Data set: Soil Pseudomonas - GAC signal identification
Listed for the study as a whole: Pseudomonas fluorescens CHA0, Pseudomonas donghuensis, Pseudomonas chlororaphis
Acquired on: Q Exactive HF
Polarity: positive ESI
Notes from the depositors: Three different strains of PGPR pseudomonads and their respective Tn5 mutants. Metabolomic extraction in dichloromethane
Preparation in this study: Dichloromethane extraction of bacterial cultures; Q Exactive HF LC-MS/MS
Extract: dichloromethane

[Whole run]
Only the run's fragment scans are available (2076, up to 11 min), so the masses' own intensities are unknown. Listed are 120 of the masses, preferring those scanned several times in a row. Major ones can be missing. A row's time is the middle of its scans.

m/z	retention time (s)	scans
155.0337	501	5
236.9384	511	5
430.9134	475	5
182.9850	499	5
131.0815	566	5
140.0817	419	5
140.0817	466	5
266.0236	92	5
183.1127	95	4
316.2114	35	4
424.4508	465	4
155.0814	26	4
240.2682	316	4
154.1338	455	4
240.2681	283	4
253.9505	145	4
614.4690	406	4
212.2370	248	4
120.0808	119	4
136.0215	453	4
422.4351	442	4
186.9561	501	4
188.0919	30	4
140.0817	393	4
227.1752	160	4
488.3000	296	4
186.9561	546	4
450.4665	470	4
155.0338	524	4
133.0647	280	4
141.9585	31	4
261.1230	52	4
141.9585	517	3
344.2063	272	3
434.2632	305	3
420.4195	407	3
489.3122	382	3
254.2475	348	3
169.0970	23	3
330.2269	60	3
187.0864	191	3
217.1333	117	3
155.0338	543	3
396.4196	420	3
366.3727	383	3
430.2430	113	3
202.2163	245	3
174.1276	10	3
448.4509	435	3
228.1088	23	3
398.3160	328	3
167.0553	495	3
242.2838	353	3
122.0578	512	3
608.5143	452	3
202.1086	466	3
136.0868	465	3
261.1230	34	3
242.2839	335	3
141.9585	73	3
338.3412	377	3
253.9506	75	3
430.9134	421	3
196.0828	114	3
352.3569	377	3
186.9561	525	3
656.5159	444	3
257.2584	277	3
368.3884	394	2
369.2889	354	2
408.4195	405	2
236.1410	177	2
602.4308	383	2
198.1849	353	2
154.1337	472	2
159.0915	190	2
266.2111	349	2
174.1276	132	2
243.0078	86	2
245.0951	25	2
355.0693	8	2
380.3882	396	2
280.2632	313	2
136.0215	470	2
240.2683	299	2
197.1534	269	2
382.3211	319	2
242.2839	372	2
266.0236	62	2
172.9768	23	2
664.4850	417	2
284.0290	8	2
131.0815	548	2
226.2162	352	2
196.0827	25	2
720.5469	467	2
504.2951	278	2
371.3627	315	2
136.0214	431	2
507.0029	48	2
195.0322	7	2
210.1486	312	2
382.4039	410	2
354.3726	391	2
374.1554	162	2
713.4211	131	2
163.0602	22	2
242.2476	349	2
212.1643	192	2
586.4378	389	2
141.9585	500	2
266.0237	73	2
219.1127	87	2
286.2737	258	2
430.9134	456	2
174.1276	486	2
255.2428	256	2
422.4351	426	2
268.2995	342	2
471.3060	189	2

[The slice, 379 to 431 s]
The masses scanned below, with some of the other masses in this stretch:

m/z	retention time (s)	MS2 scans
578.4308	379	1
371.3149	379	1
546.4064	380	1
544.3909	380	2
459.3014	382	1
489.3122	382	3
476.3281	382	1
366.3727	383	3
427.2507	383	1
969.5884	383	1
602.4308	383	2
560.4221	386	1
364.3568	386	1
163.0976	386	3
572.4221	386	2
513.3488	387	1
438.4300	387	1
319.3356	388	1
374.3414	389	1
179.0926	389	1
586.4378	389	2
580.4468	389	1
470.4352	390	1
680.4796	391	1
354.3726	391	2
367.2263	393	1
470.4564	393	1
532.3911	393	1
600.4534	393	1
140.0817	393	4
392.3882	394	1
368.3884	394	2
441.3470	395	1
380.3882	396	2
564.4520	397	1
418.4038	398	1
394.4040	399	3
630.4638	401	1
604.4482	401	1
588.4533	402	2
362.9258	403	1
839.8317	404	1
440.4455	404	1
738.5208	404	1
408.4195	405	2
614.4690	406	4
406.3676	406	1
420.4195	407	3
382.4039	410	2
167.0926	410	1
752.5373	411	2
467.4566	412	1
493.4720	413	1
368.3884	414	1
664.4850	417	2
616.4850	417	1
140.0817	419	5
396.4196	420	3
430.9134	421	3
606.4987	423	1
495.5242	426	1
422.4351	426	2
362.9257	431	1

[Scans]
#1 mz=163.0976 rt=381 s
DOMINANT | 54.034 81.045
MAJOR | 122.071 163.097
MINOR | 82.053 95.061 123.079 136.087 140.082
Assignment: Ion formula C8H11N4+; adduct and structure open.
Annotated peaks:
  54.034 C3H4N+
  81.045 C4H5N2+
  95.061 C5H7N2+
  122.071 C6H8N3+
  136.087 C7H10N3+
  163.097 C8H11N4+ precursor

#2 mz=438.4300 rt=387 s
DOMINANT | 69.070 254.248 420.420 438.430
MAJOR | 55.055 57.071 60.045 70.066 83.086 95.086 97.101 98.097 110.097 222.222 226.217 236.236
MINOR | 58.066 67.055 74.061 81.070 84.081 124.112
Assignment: Ion formula C28H56NO2+; adduct and structure open.
Annotated peaks:
  55.055 C4H7+
  57.071 C4H9+
  58.066 C3H8N+
  60.045 C2H6NO+
  67.055 C5H7+
  69.070 C5H9+
  70.066 C4H8N+
  74.061 C3H8NO+
  81.070 C6H9+
  83.086 C6H11+
  84.081 C5H10N+
  95.086 C7H11+
  97.101 C7H13+
  98.097 C6H12N+
  110.097 C7H12N+
  124.112 C8H14N+
  222.222 C15H28N+
  226.217 C14H28NO+
  254.248 C16H32NO+
  420.420 C28H54NO+
  438.430 C28H56NO2+ precursor

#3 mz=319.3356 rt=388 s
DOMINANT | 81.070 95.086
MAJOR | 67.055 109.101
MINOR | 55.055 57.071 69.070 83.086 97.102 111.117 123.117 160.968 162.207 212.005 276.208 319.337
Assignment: Ion formula C23H43+; adduct and structure open.
Annotated peaks:
  55.055 C4H7+
  57.071 C4H9+
  67.055 C5H7+
  69.070 C5H9+
  81.070 C6H9+
  83.086 C6H11+
  95.086 C7H11+
  97.102 C7H13+
  109.101 C8H13+
  111.117 C8H15+
  123.117 C9H15+
  319.337 C23H43+ precursor

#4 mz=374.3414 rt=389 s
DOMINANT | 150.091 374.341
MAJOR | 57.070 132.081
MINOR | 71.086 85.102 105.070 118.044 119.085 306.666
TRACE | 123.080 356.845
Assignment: Likely formula C25H43NO ([M+H]+, ion C25H44NO+). Likely class: Benzene and substituted derivatives.
Annotated peaks:
  57.070 C4H9+
  71.086 C5H11+
  85.102 C6H13+
  105.070 C8H9+
  119.085 C9H11+
  132.081 C9H10N+
  150.091 C9H12NO+
  374.341 C25H44NO+ precursor
Possible structures for C25H43NO [M+H]+ (probability):
  CCCCCCCCCCCCCCCCNC(=O)c1ccc(CC)cc1 (in silico) 10%
  none of these 90%

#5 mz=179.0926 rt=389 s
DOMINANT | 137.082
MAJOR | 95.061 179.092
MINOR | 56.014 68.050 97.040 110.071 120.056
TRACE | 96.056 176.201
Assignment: Likely formula C8H10N4O ([M+H]+, ion C8H11N4O+).
Annotated peaks:
  56.014 C2H2NO+
  68.050 C4H6N+
  95.061 C5H7N2+
  97.040 C4H5N2O+
  110.071 C5H8N3+
  120.056 C6H6N3+
  137.082 C6H9N4+
  179.092 C8H11N4O+ precursor

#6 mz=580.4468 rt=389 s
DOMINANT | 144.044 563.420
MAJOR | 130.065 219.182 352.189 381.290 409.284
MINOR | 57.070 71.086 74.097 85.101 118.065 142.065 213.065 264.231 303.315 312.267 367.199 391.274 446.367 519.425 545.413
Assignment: Best ion formula, uncertain: C36H58N3O3+.
Annotated peaks:
  57.070 C4H9+
  71.086 C5H11+
  74.097 C4H12N+
  85.101 C6H13+
  118.065 C8H8N+
  130.065 C9H8N+
  142.065 C10H8N+
  144.044 C9H6NO+
  213.065 C12H9N2O2+
  381.290 C25H37N2O+
  391.274 C26H35N2O+
  409.284 C26H37N2O2+
  563.420 C36H55N2O3+

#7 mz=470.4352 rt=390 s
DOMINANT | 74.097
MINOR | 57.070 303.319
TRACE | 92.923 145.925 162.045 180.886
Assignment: Best ion formula, uncertain: C32H56NO+.
Annotated peaks:
  57.070 C4H9+
  74.097 C4H12N+

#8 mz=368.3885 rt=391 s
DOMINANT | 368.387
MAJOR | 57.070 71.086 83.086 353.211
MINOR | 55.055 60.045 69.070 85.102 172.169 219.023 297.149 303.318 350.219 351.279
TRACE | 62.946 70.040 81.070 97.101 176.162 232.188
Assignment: Likely formula C24H49NO ([M+H]+, ion C24H50NO+).
Annotated peaks:
  55.055 C4H7+
  57.070 C4H9+
  60.045 C2H6NO+
  69.070 C5H9+
  71.086 C5H11+
  81.070 C6H9+
  83.086 C6H11+
  85.102 C6H13+
  97.101 C7H13+
  172.169 C10H22NO+
  368.387 C24H50NO+ precursor

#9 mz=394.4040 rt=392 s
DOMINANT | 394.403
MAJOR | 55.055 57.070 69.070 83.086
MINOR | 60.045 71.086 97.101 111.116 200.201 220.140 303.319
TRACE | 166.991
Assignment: Likely formula C26H51NO ([M+H]+, ion C26H52NO+).
Annotated peaks:
  55.055 C4H7+
  57.070 C4H9+
  60.045 C2H6NO+
  69.070 C5H9+
  71.086 C5H11+
  83.086 C6H11+
  97.101 C7H13+
  111.116 C8H15+
  200.201 C12H26NO+
  394.403 C26H52NO+ precursor

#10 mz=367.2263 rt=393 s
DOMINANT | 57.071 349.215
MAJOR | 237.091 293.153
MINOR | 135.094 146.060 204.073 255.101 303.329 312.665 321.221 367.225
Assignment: Ion formula C24H31O3+; adduct and structure open.
Annotated peaks:
  57.071 C4H9+
  237.091 C16H13O2+
  255.101 C16H15O3+
  293.153 C20H21O2+
  321.221 C23H29O+
  349.215 C24H29O2+
  367.225 C24H31O3+ precursor

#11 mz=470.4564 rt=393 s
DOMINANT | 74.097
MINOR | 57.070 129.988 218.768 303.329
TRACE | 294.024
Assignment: Ion formula C29H60NO3+; adduct and structure open.
Annotated peaks:
  57.070 C4H9+
  74.097 C4H12N+

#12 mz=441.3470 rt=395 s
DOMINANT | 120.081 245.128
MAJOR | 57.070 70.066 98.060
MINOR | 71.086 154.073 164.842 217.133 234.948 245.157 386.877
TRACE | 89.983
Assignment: Best ion formula, uncertain: C28H45N2O2+.
Annotated peaks:
  57.070 C4H9+
  70.066 C4H8N+
  71.086 C5H11+
  98.060 C5H8NO+
  120.081 C8H10N+
  217.133 C13H17N2O+
  245.128 C14H17N2O2+

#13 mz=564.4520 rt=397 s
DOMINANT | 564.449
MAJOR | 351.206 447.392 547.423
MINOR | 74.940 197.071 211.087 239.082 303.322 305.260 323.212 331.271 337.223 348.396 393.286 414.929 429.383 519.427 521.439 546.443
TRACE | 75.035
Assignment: Best ion formula, uncertain: C36H58N3O2+.

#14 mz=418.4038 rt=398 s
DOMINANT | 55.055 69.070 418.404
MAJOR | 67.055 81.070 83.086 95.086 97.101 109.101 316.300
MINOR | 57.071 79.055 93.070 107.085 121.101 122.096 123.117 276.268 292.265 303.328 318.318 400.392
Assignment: Ion formula C28H52NO+; adduct and structure open.
Annotated peaks:
  55.055 C4H7+
  57.071 C4H9+
  67.055 C5H7+
  69.070 C5H9+
  79.055 C6H7+
  81.070 C6H9+
  83.086 C6H11+
  93.070 C7H9+
  95.086 C7H11+
  97.101 C7H13+
  107.085 C8H11+
  109.101 C8H13+
  121.101 C9H13+
  122.096 C8H12N+
  123.117 C9H15+
  276.268 C19H34N+
  292.265 C19H34NO+
  316.300 C22H38N+
  418.404 C28H52NO+ precursor

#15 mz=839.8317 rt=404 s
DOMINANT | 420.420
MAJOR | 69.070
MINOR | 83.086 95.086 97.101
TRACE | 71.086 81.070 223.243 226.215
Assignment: The ion at 420.420 would be the monomer if this is a proton-bound dimer. Low-mass fragments fit 97.101 C7H13+, 83.086 C6H11+, 69.070 C5H9+.

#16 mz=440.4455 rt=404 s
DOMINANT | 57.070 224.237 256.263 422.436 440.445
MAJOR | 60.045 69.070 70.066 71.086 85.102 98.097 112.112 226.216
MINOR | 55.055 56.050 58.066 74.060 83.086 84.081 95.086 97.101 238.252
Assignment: Ion formula C28H58NO2+; adduct and structure open.
Annotated peaks:
  55.055 C4H7+
  56.050 C3H6N+
  57.070 C4H9+
  58.066 C3H8N+
  60.045 C2H6NO+
  69.070 C5H9+
  70.066 C4H8N+
  71.086 C5H11+
  74.060 C3H8NO+
  83.086 C6H11+
  84.081 C5H10N+
  85.102 C6H13+
  95.086 C7H11+
  97.101 C7H13+
  98.097 C6H12N+
  112.112 C7H14N+
  224.237 C15H30N+
  226.216 C14H28NO+
  238.252 C16H32N+
  256.263 C16H34NO+
  422.436 C28H56NO+
  440.445 C28H58NO2+ precursor

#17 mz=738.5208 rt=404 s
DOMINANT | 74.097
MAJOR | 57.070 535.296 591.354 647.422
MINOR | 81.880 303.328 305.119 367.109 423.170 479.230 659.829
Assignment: Low-mass fragments fit 74.097 C4H12N+, 57.070 C4H9+.

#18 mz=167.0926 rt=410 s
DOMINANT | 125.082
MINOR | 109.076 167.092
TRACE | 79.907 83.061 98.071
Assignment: Likely formula C7H10N4O ([M+H]+, ion C7H11N4O+).
Annotated peaks:
  109.076 C6H9N2+
  125.082 C5H9N4+
  167.092 C7H11N4O+ precursor
Possible structures for C7H10N4O [M+H]+ (probability):
  CC(=O)Nc1ncc(C)c(N)n1 (in silico) 12%
  CC(=O)Nc1nnc(C)c(C)n1 (in silico) 7%
  none of these 81%

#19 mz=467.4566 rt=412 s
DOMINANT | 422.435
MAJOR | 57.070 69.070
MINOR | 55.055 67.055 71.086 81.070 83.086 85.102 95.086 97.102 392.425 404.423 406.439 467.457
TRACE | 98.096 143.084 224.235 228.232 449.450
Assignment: Ion formula C29H59N2O2+; adduct and structure open.
Annotated peaks:
  55.055 C4H7+
  57.070 C4H9+
  67.055 C5H7+
  69.070 C5H9+
  71.086 C5H11+
  81.070 C6H9+
  83.086 C6H11+
  85.102 C6H13+
  95.086 C7H11+
  97.102 C7H13+
  392.425 C27H54N+
  422.435 C28H56NO+
  467.457 C29H59N2O2+ precursor

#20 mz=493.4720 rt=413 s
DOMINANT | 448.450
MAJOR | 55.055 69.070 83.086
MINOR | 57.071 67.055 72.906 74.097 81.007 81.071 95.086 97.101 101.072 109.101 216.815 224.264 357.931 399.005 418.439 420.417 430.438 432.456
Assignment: Losses from the precursor: CH3NO to 448.450. Low-mass fragments fit 109.101 C8H13+, 101.072 C4H9N2O+, 97.101 C7H13+, 95.086 C7H11+, 83.086 C6H11+, 69.070 C5H9+. Formula candidates: C31H61N2O2+ 0.41.

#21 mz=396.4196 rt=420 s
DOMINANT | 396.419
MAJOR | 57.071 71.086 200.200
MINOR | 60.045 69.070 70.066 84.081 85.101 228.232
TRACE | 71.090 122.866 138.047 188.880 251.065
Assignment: Likely formula C26H53NO ([M+H]+, ion C26H54NO+).
Annotated peaks:
  57.071 C4H9+
  60.045 C2H6NO+
  69.070 C5H9+
  70.066 C4H8N+
  71.086 C5H11+
  84.081 C5H10N+
  85.101 C6H13+
  228.232 C14H30NO+
  396.419 C26H54NO+ precursor

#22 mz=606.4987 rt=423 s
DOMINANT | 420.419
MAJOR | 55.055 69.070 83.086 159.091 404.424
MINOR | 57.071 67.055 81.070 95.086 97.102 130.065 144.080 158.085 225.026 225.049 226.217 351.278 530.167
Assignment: Low-mass fragments fit 159.091 C10H11N2+, 130.065 C9H8N+, 97.102 C7H13+, 95.086 C7H11+, 83.086 C6H11+, 81.070 C6H9+, 69.070 C5H9+, 67.055 C5H7+.

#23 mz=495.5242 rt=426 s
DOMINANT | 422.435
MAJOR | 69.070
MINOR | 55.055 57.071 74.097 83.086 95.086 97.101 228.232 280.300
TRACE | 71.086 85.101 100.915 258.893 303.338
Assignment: Ion formula C32H67N2O+; adduct and structure open.
Annotated peaks:
  55.055 C4H7+
  57.071 C4H9+
  69.070 C5H9+
  74.097 C4H12N+
  83.086 C6H11+
  95.086 C7H11+
  97.101 C7H13+
  228.232 C14H30NO+
  280.300 C19H38N+
  422.435 C28H56NO+

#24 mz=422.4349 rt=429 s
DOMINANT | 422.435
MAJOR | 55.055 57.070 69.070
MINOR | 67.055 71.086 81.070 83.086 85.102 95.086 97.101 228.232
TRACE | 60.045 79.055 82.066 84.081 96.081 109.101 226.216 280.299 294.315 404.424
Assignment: Ion formula C28H56NO+; adduct and structure open.
Annotated peaks:
  55.055 C4H7+
  57.070 C4H9+
  60.045 C2H6NO+
  67.055 C5H7+
  69.070 C5H9+
  71.086 C5H11+
  79.055 C6H7+
  81.070 C6H9+
  82.066 C5H8N+
  83.086 C6H11+
  84.081 C5H10N+
  85.102 C6H13+
  95.086 C7H11+
  96.081 C6H10N+
  97.101 C7H13+
  109.101 C8H13+
  226.216 C14H28NO+
  228.232 C14H30NO+
  280.299 C19H38N+
  294.315 C20H40N+
  404.424 C28H54N+
  422.435 C28H56NO+ precursor

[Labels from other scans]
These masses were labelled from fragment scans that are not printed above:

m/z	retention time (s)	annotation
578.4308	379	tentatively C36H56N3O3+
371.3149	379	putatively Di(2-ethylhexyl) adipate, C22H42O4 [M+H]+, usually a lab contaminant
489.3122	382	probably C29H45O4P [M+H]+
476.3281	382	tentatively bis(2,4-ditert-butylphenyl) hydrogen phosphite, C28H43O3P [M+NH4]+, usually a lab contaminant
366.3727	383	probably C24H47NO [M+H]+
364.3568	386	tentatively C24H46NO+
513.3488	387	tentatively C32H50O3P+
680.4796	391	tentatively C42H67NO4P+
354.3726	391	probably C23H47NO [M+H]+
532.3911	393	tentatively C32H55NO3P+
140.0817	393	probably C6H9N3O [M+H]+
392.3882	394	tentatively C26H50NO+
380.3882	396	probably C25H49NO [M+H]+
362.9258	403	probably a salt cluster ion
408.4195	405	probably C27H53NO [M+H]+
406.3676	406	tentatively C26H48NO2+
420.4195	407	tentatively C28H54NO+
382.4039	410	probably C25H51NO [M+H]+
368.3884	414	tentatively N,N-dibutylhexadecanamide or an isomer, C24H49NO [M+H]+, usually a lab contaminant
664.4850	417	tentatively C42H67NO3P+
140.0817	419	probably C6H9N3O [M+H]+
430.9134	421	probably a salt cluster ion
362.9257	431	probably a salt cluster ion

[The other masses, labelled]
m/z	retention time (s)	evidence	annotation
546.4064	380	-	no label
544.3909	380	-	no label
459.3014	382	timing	probably [M+H]+ of the molecule that gives 476.3281 (C28H43O3P), usually a lab contaminant
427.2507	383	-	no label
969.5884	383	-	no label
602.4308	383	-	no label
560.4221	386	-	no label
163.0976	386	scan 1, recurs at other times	C8H11N4+ (perhaps background, or a peak's tail)
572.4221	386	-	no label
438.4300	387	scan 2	C28H56NO2+
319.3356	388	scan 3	C23H43+
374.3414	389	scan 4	probably C25H43NO [M+H]+
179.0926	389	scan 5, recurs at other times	probably C8H10N4O [M+H]+ (perhaps background, or a peak's tail)
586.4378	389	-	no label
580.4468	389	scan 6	tentatively C36H58N3O3+
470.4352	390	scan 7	tentatively C32H56NO+
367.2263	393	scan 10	C24H31O3+
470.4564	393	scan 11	C29H60NO3+
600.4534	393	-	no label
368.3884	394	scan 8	probably C24H49NO [M+H]+
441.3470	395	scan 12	tentatively C28H45N2O2+
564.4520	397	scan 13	tentatively C36H58N3O2+
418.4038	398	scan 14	C28H52NO+
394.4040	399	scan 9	probably C26H51NO [M+H]+
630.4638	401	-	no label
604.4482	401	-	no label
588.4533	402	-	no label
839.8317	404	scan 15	no label
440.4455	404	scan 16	C28H58NO2+
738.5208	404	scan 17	no label
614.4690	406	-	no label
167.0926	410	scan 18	probably C7H10N4O [M+H]+
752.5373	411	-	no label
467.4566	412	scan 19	C29H59N2O2+
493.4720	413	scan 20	no label
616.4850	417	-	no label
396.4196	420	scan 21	probably C26H53NO [M+H]+
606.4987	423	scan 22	no label
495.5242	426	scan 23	C32H67N2O+
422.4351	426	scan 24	C28H56NO+

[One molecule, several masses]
- At 382 s, 2 masses probably come from one molecule, tentatively bis(2,4-ditert-butylphenyl) hydrogen phosphite (C28H43O3P), usually a lab contaminant: 476.3281 [M+NH4]+ and 459.3014 [M+H]+.